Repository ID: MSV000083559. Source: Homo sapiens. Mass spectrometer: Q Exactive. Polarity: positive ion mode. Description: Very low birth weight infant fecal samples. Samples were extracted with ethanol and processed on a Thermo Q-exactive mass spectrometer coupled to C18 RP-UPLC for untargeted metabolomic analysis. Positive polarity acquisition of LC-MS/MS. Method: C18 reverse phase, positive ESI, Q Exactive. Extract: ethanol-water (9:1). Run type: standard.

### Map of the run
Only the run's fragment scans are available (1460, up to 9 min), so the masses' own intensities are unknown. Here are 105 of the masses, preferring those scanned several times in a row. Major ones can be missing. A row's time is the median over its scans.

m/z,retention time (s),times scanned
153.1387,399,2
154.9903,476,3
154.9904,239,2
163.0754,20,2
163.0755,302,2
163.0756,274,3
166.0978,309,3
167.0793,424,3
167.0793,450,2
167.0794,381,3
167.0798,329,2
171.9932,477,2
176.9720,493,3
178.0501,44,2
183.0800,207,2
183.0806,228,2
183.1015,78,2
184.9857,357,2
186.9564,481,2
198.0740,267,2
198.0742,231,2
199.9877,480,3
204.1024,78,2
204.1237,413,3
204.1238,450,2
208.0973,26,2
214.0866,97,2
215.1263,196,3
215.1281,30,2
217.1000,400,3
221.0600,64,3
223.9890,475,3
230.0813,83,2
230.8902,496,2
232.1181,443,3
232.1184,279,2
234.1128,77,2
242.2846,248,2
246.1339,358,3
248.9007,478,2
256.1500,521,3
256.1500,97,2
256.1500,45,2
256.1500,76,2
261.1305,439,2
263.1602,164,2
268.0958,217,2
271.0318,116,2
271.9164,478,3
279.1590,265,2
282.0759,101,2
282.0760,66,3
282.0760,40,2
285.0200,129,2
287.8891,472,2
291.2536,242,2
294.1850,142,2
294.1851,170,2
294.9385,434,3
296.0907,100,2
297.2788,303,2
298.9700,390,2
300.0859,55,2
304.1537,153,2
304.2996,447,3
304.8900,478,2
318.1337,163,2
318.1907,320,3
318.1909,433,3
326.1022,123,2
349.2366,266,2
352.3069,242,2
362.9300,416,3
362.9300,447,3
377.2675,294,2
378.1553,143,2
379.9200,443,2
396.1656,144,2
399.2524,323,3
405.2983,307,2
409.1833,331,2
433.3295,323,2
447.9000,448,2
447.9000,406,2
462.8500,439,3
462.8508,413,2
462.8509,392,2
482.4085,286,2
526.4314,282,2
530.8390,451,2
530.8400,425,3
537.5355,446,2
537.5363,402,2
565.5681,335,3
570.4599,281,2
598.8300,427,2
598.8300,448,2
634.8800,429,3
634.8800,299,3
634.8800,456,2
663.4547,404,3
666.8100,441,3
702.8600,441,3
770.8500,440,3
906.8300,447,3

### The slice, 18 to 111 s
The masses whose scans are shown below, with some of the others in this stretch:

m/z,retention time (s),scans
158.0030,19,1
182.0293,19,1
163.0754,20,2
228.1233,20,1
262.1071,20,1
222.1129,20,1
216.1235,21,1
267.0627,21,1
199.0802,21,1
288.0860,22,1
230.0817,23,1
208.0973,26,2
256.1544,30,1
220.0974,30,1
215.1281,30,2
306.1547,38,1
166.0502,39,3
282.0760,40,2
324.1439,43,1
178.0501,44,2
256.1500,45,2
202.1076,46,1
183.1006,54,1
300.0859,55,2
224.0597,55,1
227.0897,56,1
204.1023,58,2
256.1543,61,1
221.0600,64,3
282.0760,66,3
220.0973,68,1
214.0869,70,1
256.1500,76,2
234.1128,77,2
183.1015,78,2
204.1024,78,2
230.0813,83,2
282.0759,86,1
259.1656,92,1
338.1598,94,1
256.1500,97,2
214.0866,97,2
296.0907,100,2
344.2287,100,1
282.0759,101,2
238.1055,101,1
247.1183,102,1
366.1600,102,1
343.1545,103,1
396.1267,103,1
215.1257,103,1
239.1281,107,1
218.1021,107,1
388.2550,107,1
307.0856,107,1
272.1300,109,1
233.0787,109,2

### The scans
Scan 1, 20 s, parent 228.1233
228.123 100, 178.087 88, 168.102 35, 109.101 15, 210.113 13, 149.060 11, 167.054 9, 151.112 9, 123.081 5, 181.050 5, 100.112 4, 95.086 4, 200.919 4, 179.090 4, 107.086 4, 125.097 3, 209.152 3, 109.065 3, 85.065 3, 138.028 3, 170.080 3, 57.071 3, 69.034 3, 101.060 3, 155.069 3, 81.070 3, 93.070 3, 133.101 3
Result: Ion formula C11H18NO4+; adduct and structure open. Confidence 1.00.
Annotated peaks:
  228.123 precursor
  210.113 C11H16NO3+ (loss of H2O)
  178.087 C10H12NO2+
  168.102 C9H14NO2+ (loss of C2H4O2)
  151.112 C10H15O+ (loss of CH3NO3)
  149.060 C9H9O2+
  123.081 C8H11O+
  109.101 C8H13+
  107.086 C8H11+
  100.112 C6H14N+
  95.086 C7H11+

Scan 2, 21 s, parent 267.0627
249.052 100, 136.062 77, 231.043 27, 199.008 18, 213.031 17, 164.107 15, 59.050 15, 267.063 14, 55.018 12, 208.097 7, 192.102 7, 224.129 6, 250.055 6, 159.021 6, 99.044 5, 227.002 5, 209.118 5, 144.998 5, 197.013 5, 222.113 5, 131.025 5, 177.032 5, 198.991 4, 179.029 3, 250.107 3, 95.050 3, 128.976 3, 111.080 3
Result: Ion formula C14H12NaO4+; adduct and structure open. Another ion of the same compound would help confirm this. Confidence 0.95.
Annotated peaks:
  267.063 precursor
  249.052 C14H10NaO3+ (loss of H2O)
  177.032 C11H6NaO+ (loss of C3H6O3)
  99.044 C5H7O2+
  59.050 C3H7O+
  55.018 C3H3O+

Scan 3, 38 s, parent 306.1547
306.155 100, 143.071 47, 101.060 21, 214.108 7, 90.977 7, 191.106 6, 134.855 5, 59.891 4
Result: Formula candidates: C13H24NO7+, score 0.71. Under C13H24NO7+: assigned product ions: 214.108 C10H16NO4+, 191.106 C12H15O2+, 143.071 C7H11O3+, 101.060 C5H9O2+.

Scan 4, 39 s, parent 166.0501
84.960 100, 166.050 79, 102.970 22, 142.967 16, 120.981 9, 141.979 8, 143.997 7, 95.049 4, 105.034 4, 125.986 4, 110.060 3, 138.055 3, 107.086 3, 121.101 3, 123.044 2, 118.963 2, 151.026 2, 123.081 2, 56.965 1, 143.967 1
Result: Probably not a sample metabolite as such: calcium adduct ion, CaC2H12N3O3+. Confidence 0.59.

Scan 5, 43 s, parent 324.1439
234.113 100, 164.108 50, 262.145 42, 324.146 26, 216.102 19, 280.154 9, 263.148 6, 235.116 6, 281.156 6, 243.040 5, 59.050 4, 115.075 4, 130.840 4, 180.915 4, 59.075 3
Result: Tentative composition C16H22NO6+. Confidence 0.63.
Annotated peaks:
  324.146 precursor
  280.154 C15H22NO4+ (loss of CO2)
  262.145 C15H20NO3+ (loss of CH2O3)
  234.113 C13H16NO3+ (loss of C3H6O3)
  216.102 C13H14NO2+
  164.108 C10H14NO+
  115.075 C6H11O2+
  59.050 C3H7O+

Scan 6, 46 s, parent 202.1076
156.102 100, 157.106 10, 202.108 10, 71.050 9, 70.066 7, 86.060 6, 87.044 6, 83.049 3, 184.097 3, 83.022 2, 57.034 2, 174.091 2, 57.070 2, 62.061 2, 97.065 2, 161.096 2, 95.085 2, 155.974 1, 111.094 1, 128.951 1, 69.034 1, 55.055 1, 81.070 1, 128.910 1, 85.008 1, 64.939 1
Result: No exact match. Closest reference: Levetiracetam acid, CCC(C(=O)O)N1CCCC1=O ([M+H]+ 172.0968), shifted by +30.0106 (+CH2O). Formula C9H15NO4, [M+H]+. Treat the relationship as a lead only.
Annotated peaks:
  202.108 precursor
  184.097 C9H14NO3+ (loss of H2O)
  156.102 C8H14NO2+ (loss of CH2O2)
  86.060 C4H8NO+
  71.050 C4H7O+
  70.066 C4H8N+
  69.034 C4H5O+
  55.055 C4H7+

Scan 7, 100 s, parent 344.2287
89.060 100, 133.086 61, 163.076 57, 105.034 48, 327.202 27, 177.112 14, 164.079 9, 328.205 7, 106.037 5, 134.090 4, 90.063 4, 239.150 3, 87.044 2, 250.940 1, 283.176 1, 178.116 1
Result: Likely heptaethylene glycol, OCCOCCOCCOCCOCCOCCOCCO (C14H30O8, [M+NH4]+). Confidence 0.89. Likely class: Organooxygen compounds.
Candidates for C14H30O8 [M+NH4]+, with the chance of each:
  heptaethylene glycol, OCCOCCOCCOCCOCCOCCOCCO, p=89%
  none of these, p=11%
Annotated peaks:
  327.202 C14H31O8+ (loss of NH3)
  177.112 C8H17O4+ from *CCOCCOCCOCCO
  163.076 C10H11O2+
  133.086 C6H13O3+ from *CCOCCOCCO
  105.034 C7H5O+
  89.060 C4H9O2+ from *CCOCCO

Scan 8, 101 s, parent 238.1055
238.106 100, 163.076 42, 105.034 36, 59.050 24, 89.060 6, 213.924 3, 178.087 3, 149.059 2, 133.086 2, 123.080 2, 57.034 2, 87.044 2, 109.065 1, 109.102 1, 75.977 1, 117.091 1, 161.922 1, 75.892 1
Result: Small ions: 89.060 C4H9O2+, 59.050 C3H7O+.

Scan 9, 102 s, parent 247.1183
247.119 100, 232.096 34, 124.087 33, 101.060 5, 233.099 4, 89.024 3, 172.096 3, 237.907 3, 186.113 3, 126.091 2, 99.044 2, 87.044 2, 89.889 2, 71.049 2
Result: Mass differences fit C6H10O4 to 101.060. Small ions: 89.024 C3H5O3+, 87.044 C4H7O2+. Formula candidates: C12H15N4O2+, score 0.19.

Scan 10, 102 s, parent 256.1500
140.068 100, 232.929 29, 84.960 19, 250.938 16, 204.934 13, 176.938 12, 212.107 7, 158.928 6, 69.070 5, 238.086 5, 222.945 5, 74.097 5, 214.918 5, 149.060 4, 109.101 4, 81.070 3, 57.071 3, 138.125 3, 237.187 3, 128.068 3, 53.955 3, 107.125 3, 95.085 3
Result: Tentative composition C11H23NNaO4+. Another ion of the same compound would help confirm this. Confidence 0.50.
Annotated peaks:
  140.068 C5H11NNaO2+
  74.097 C4H12N+
  69.070 C5H9+

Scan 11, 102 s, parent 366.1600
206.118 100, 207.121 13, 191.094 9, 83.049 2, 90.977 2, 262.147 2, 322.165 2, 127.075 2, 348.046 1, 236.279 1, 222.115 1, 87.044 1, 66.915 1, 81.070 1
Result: Formula candidates: C15H28NO7S+, score 0.09.

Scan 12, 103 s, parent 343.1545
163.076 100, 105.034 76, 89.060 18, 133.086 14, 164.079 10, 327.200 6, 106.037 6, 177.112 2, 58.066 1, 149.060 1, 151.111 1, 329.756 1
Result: [M+H]+ of C20H22O5; best candidate, uncertain: Di(propylene glycol) dibenzoate, CC(COCC(C)OC(=O)c1ccccc1)OC(=O)c1ccccc1. Confidence 0.60. Likely class: Benzene and substituted derivatives.
Candidates for C20H22O5 [M+H]+, with the chance of each:
  Di(propylene glycol) dibenzoate, CC(COCC(C)OC(=O)c1ccccc1)OC(=O)c1ccccc1, p=60%
  2-(2-benzoyloxypropoxy)propyl benzoate, CC(COC(=O)c1ccccc1)OCC(C)OC(=O)c1ccccc1, p=11%
  3-(3-benzoyloxypropoxy)propyl benzoate, O=C(OCCCOCCCOC(=O)c1ccccc1)c1ccccc1, p=10%
  2-(1-benzoyloxypropan-2-yloxy)propyl benzoate, CC(COC(=O)c1ccccc1)OC(C)COC(=O)c1ccccc1, p=9%
  none of these, p=10%
Annotated peaks:
  163.076 C10H11O2+
  105.034 C7H5O+

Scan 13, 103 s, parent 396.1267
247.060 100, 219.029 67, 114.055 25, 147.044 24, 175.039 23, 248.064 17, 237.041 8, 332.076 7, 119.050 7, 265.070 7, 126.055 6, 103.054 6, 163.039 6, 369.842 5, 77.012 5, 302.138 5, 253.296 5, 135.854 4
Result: Small ions: 114.055 C5H8NO2+, 103.054 C8H7+. Formula candidates: C18H22NO9+, score 0.12.

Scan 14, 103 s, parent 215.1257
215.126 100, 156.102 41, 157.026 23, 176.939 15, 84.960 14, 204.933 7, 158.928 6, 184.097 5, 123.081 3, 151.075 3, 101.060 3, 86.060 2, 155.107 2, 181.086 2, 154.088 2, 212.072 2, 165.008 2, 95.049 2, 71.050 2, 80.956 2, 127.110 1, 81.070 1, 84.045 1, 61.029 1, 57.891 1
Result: Not annotated.

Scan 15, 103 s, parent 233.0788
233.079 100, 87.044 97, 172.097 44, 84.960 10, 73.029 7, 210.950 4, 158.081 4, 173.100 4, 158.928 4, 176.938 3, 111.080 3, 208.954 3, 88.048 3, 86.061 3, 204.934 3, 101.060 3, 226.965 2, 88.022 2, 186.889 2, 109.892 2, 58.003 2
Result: Tentative composition C11H14NaO4+. Another ion of the same compound would help confirm this. Confidence 0.71.
Annotated peaks:
  233.079 precursor
  87.044 C4H7O2+
  73.029 C3H5O2+

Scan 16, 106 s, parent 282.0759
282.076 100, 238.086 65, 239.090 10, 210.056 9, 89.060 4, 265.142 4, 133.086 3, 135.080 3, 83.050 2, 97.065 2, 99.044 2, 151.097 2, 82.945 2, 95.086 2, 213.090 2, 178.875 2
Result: Ion C16H12NO4+, likely [M+H]+ of C16H11NO4; structure open. Confidence 0.79.
Annotated peaks:
  282.076 precursor
  238.086 C15H12NO2+ (loss of CO2)
  210.056 C13H8NO2+ (loss of C3H4O2)

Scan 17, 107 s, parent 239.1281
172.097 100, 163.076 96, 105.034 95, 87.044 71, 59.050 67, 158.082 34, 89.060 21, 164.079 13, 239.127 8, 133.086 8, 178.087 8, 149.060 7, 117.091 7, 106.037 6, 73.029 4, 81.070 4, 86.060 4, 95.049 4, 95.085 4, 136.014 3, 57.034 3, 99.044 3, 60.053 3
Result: Ion C13H19O4+, likely [M+H]+ of C13H18O4; structure open. Confidence 0.86. Likely class: Benzene and substituted derivatives.
Annotated peaks:
  239.127 precursor
  163.076 C10H11O2+ (loss of C3H8O2)
  149.060 C9H9O2+ (loss of C4H10O2)
  133.086 C6H13O3+
  117.091 C6H13O2+
  105.034 C7H5O+
  89.060 C4H9O2+
  87.044 C4H7O2+
  81.070 C6H9+
  73.029 C3H5O2+
  59.050 C3H7O+

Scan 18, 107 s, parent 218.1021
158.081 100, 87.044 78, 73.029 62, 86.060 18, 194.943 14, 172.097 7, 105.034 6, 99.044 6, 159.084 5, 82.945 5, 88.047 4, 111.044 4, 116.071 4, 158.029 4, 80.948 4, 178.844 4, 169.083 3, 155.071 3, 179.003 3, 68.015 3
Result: Ion C9H16NO5+, likely [M+H]+ of C9H15NO5; structure open. Confidence 0.80.
Annotated peaks:
  172.097 C8H14NO3+ (loss of CH2O2)
  158.081 C7H12NO3+ (loss of C2H4O2)
  111.044 C6H7O2+
  105.034 C7H5O+
  99.044 C5H7O2+
  87.044 C4H7O2+
  86.060 C4H8NO+
  73.029 C3H5O2+

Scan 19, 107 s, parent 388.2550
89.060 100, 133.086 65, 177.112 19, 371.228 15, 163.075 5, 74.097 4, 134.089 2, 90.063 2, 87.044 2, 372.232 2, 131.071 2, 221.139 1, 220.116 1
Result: [M+NH4]+ of C16H34O9; best candidate, uncertain: Octaethylene glycol, OCCOCCOCCOCCOCCOCCOCCOCCO. Confidence 0.52. Likely class: Organooxygen compounds.
Candidates for C16H34O9 [M+NH4]+, with the chance of each:
  Octaethylene glycol, OCCOCCOCCOCCOCCOCCOCCOCCO, p=52%
  none of these, p=48%
Annotated peaks:
  371.228 C16H35O9+ (loss of NH3)
  177.112 C8H17O4+
  163.075 C10H11O2+
  133.086 C6H13O3+
  89.060 C4H9O2+

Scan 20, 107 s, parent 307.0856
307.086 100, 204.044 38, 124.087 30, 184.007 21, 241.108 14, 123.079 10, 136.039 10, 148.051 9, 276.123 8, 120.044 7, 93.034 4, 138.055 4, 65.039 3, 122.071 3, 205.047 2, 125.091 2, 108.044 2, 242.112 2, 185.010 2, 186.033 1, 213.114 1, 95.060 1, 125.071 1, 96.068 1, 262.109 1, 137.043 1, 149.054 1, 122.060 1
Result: Likely Cc1cc(C)nc(NS(=O)(=O)c2ccc(NC=O)cc2)n1 (C13H14N4O3S, [M+H]+). Confidence 0.73. Likely class: Benzene and substituted derivatives.
Candidates for C13H14N4O3S [M+H]+, with the chance of each:
  Cc1cc(C)nc(NS(=O)(=O)c2ccc(NC=O)cc2)n1, p=73%
  none of these, p=27%
Annotated peaks:
  307.086 precursor
  241.108 C13H13N4O+ (loss of H2O2S)
  204.044 C6H10N3O3S+
  184.007 C7H6NO3S+ from *S(=O)(=O)c1ccc(NC=O)cc1
  148.051 C7H6N3O+
  138.055 C7H8NO2+
  136.039 C7H6NO2+
  124.087 C6H10N3+ from *Nc1nc(C)cc(C)n1
  123.079 C6H9N3+•
  122.071 C6H8N3+ from *Nc1nc(C)cc(C)n1
  120.044 C7H6NO+ from *c1ccc(NC=O)cc1
  108.044 C6H6NO+
  93.034 C6H5O+
  65.039 C5H5+

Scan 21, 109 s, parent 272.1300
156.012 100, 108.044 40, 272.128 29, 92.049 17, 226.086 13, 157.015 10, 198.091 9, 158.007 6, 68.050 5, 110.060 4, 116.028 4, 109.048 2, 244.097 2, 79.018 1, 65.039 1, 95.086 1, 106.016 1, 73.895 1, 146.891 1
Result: Tentative composition C16H18NO3+. This scan alone may not settle the call.

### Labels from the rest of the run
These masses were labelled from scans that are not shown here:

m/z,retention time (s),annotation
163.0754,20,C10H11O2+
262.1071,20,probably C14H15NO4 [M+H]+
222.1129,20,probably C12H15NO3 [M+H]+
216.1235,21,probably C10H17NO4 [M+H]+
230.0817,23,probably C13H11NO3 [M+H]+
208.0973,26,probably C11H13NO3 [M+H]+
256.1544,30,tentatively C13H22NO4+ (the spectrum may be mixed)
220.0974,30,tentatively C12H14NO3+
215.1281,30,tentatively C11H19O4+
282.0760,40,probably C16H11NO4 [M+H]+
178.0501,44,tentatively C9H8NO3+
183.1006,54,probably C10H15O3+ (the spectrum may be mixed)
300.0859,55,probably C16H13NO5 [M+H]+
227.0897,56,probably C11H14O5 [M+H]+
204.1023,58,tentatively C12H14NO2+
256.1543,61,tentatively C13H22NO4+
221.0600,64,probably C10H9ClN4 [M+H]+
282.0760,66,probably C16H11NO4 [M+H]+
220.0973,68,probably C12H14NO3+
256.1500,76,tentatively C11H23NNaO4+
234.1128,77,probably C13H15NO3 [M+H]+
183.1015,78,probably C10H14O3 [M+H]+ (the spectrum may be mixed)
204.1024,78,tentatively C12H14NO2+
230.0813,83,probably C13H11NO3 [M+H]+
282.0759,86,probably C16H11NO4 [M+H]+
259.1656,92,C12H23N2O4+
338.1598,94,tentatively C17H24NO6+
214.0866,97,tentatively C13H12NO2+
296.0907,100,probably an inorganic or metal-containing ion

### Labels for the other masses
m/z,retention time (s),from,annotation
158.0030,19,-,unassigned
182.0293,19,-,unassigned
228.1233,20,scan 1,C11H18NO4+
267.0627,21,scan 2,probably C14H12NaO4+
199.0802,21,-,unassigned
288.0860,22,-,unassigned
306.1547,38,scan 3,unassigned
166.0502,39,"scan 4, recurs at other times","probably a calcium adduct ion (perhaps background, or a peak's tail)"
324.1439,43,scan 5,tentatively C16H22NO6+
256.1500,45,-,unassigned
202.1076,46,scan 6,probably C9H15NO4 [M+H]+
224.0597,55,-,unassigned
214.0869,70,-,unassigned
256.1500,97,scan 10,tentatively C11H23NNaO4+
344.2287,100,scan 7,"likely heptaethylene glycol, C14H30O8 [M+NH4]+, usually a lab contaminant"
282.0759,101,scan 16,probably C16H11NO4 [M+H]+
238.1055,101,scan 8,unassigned
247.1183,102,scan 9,unassigned
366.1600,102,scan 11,unassigned
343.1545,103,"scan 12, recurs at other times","tentatively Di(propylene glycol) dibenzoate, C20H22O5 [M+H]+, usually a lab contaminant (perhaps background, or a peak's tail)"
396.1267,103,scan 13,unassigned
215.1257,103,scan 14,unassigned
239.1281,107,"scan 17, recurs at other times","probably C13H18O4 [M+H]+ (perhaps background, or a peak's tail)"
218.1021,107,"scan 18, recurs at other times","probably C9H15NO5 [M+H]+ (perhaps background, or a peak's tail)"
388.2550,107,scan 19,"tentatively Octaethylene glycol, C16H34O9 [M+NH4]+, usually a lab contaminant"
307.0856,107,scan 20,"likely Cc1cc(C)nc(NS(=O)(=O)c2ccc(NC=O)cc2)n1, C13H14N4O3S [M+H]+"
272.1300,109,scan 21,tentatively C16H18NO3+
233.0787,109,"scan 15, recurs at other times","tentatively C11H14NaO4+ (perhaps background, or a peak's tail)"